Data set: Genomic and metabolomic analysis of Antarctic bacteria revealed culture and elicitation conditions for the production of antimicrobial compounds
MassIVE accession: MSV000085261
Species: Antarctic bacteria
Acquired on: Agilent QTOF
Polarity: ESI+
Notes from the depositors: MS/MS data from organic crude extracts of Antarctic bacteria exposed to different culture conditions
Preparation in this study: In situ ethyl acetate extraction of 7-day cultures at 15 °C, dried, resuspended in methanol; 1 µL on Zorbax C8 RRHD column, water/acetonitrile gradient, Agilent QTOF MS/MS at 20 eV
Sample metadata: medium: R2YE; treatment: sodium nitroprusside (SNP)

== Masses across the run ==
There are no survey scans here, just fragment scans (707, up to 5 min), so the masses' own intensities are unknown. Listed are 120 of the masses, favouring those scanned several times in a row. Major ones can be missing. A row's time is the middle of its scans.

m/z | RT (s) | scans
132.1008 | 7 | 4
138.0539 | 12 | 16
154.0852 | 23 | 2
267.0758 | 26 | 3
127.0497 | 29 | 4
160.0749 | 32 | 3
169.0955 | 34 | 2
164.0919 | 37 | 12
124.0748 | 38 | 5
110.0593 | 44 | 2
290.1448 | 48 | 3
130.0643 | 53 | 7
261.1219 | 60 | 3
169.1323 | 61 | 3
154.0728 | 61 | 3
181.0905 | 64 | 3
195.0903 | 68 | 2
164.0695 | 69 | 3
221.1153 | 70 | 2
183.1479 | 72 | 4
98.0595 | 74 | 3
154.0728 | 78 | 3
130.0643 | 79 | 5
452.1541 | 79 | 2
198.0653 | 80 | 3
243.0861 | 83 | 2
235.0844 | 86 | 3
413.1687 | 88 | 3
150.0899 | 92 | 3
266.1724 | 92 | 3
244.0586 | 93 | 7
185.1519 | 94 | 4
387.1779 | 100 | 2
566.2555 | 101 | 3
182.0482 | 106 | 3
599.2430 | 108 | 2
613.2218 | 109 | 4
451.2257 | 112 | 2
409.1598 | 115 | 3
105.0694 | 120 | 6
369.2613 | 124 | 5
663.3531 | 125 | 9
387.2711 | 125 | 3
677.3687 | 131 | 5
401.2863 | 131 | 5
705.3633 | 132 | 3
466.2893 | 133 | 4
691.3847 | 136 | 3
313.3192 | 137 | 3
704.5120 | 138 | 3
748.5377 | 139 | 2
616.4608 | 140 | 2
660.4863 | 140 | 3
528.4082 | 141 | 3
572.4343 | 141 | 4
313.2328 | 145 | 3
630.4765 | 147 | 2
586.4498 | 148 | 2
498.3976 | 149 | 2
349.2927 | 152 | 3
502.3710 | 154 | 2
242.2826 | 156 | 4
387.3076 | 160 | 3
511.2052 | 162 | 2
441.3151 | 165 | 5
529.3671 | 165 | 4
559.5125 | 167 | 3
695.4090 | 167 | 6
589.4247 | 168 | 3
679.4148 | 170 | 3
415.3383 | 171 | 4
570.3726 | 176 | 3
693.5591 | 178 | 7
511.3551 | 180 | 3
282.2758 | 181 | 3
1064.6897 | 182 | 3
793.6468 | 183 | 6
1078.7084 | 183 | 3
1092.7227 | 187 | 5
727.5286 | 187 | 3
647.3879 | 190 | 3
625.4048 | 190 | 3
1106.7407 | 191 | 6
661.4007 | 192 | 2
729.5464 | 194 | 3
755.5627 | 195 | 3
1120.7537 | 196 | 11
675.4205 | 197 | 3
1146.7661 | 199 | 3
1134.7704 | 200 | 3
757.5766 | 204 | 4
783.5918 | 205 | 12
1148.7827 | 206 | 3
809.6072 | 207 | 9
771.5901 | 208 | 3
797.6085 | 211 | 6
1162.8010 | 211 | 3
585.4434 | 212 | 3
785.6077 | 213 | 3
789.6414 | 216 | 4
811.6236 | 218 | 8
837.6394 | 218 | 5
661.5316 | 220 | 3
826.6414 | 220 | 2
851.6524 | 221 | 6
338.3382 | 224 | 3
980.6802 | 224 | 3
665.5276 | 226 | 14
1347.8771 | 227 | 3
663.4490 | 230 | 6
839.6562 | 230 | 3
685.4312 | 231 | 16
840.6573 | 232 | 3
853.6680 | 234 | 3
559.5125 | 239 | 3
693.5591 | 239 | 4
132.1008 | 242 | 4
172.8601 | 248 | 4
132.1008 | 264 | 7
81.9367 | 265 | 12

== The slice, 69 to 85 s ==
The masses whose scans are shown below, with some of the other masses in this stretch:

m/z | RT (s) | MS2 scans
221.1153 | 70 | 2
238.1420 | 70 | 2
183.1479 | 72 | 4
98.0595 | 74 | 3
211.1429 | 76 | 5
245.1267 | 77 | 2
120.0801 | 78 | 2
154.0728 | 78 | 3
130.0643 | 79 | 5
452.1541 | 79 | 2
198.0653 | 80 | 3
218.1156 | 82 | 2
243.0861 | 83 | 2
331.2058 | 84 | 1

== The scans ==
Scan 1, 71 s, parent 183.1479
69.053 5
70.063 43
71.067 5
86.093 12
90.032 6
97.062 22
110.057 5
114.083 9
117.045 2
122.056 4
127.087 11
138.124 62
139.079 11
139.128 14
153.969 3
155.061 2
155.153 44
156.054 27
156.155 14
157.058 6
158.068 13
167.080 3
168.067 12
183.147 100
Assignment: Best ion formula, uncertain: C10H19N2O+. A better scan would help confirm this.

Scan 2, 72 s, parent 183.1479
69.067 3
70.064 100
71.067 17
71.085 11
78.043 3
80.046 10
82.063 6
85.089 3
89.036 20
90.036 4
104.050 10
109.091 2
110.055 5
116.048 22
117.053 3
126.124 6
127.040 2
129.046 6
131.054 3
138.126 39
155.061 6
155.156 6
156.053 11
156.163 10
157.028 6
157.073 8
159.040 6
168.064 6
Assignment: Best ion formula, uncertain: C10H19N2O+. (p = 0.59).
Fragment ions: 138.126: C9H16N+ (loss of CH3NO) | 71.085: C5H11+ | 70.064: C4H8N+

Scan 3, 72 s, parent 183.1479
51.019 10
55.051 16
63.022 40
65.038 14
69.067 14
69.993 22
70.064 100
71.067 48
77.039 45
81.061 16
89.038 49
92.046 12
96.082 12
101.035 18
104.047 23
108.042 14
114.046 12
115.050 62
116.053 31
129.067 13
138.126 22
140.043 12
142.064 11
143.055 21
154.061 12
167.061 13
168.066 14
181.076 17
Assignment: Best ion formula, uncertain: C10H19N2O+. A better scan would help confirm this. Much of the strong signal is not assigned to this ion.

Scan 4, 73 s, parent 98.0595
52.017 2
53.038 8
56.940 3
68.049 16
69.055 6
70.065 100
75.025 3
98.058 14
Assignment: Likely formula C5H7NO ([M+H]+, ion C5H8NO+). (p = 0.88).
Fragment ions: 98.058: C5H8NO+ (precursor) | 70.065: C4H8N+ (loss of CO) | 68.049: C4H6N+ (loss of CH2O) | 53.038: C4H5+ (loss of CH3NO)
Candidates, with the chance of each: 0.12 3,4-dihydro-2H-pyrrole-5-carbaldehyde, O=CC1=NCCC1 as [M+H]+ | 0.06 Proline, O=C(O)C1CCCN1 as [M+H-H2O]+ | 0.03 5-methyl-6H-1,3-oxazine, CC1=CN=COC1 as [M+H]+ | 0.79 none of these

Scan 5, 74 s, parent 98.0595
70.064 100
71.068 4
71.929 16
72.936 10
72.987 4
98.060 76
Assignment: Likely formula C5H7NO ([M+H]+, ion C5H8NO+). (p = 0.70).
Fragment ions: 98.060: C5H8NO+ (precursor) | 70.064: C4H8N+ (loss of CO)
Candidates, with the chance of each: 0.17 Proline, O=C(O)C1CCCN1 as [M+H-H2O]+ | 0.04 2,4-Dimethyloxazole, Cc1coc(C)n1 as [M+H]+ | 0.03 5-methyl-2,3-dihydropyrrol-4-one, CC1=NCCC1=O as [M+H]+ | 0.76 none of these

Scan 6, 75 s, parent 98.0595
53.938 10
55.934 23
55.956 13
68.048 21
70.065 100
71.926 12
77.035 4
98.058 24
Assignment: Best ion formula, uncertain: C5H8NO+. (p = 0.88).
Fragment ions: 70.065: C4H8N+ (loss of CO) | 68.048: C4H6N+ (loss of CH2O)
Candidates for C5H7NO [M+H]+, with the chance of each: 0.12 1-azabicyclo[2.1.1]hexan-3-one, O=C1CN2CC1C2 | 0.88 none of these

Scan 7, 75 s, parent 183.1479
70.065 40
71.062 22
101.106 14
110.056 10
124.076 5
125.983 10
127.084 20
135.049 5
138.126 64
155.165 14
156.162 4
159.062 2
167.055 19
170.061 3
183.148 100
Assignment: Ion formula C10H19N2O+; adduct and structure open. A better scan would help confirm this.

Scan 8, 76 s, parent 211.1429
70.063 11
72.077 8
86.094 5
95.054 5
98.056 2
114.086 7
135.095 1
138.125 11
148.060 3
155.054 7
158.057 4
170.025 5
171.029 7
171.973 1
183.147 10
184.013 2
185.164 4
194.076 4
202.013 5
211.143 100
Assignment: Likely formula C11H18N2O2 ([M+H]+, ion C11H19N2O2+).

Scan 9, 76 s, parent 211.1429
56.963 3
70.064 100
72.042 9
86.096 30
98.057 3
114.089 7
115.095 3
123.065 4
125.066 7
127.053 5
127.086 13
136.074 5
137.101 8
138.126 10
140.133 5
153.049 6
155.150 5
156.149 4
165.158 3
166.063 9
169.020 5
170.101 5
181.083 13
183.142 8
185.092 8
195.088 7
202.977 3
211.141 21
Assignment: [M+H]+ of C11H18N2O2; probably Cyclo(proline-leucine), CC(C)CC1NC(=O)C2CCCN2C1=O or a near isomer. (p = 0.78).
Fragment ions: 211.141: C11H19N2O2+ (precursor) | 138.126: C9H16N+ (loss of C2H3NO2) | 136.074: C8H10NO+ (loss of C3H9NO) | 127.086: C6H11N2O+ (loss of C5H8O) | 114.089: C6H12NO+ (loss of C5H7NO) | 86.096: C5H12N+ | 70.064: C4H8N+
Candidates for C11H18N2O2 [M+H]+, with the chance of each: 0.35 Cyclo(proline-leucine), CC(C)CC1NC(=O)C2CCCN2C1=O | 0.65 none of these

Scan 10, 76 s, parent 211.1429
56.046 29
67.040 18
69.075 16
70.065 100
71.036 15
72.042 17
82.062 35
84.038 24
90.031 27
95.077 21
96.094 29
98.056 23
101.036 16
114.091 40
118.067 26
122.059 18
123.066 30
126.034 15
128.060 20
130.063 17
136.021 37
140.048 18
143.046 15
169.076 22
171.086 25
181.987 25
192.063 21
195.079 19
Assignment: Best ion formula, uncertain: C11H19N2O2+. Much of the strong signal is not assigned to this ion.

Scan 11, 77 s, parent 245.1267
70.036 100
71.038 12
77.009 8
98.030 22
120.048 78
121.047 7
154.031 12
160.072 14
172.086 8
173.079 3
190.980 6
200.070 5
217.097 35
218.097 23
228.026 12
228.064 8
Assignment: Best ion formula, uncertain: C14H17N2O2+. A better scan would help confirm this.

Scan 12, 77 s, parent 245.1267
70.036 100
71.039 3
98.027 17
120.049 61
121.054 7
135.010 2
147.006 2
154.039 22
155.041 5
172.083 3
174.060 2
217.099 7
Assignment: Best ion formula, uncertain: C14H17N2O2+. A better scan would help confirm this. Much of the strong signal is not assigned to this ion.

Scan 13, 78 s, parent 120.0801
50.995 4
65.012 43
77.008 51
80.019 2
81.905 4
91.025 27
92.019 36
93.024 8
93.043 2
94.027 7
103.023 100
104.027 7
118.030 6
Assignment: Best ion formula, uncertain: C8H10N+. A better scan would help confirm this. Much of the strong signal is not assigned to this ion.

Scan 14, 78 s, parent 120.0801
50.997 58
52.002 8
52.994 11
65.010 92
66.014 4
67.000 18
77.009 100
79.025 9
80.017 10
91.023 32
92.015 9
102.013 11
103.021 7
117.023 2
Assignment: Best ion formula, uncertain: C8H10N+. A better scan would help confirm this. Much of the strong signal is not assigned to this ion.

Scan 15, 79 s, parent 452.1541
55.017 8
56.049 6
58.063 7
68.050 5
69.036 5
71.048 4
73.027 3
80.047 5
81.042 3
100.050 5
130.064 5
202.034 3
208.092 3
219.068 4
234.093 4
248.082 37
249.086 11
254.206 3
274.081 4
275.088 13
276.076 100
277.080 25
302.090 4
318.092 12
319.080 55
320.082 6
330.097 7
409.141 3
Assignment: By mass alone: 56.049 C3H6N+, 55.017 C3H3O+.

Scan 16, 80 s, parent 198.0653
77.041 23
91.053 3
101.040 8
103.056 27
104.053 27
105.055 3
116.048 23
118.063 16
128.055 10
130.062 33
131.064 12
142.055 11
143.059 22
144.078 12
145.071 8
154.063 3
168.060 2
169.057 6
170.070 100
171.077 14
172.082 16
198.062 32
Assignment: Ion formula C11H8N3O+; adduct and structure open. Possibly formed in the source. Much of the strong signal is not assigned to this ion.

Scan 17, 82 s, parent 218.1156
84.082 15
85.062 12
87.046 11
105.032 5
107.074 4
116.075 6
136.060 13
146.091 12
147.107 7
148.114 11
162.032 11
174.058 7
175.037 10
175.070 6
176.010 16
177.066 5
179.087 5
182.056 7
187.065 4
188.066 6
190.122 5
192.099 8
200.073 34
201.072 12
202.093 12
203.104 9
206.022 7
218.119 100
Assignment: Losses from the precursor: CO to 190.122. By mass alone: 84.082 C5H10N+. Possible markers: 84.082 (lysine or pipecolate immonium).

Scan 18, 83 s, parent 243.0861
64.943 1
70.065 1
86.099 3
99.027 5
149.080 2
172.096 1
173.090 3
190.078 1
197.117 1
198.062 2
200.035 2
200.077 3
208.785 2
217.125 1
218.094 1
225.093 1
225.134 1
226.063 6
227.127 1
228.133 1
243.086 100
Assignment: Ion formula C12H11N4O2+; adduct and structure open. A better scan would help confirm this.

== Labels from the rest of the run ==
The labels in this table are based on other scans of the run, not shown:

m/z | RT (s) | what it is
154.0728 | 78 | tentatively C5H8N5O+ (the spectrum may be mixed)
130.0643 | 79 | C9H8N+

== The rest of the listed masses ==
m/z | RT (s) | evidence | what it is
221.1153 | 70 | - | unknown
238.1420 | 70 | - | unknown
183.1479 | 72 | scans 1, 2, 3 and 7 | tentatively C10H19N2O+
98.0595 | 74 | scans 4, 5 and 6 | probably C5H7NO [M+H]+
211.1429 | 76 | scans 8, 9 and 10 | likely Cyclo(proline-leucine) or an isomer, C11H18N2O2 [M+H]+
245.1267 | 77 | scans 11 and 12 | tentatively C14H17N2O2+
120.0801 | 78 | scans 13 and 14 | tentatively C8H10N+ (the spectrum may be mixed)
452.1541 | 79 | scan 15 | unknown
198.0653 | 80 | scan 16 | probably C11H8N3O+ (the spectrum may be mixed)
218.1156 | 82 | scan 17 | unknown
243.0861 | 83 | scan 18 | probably C12H11N4O2+
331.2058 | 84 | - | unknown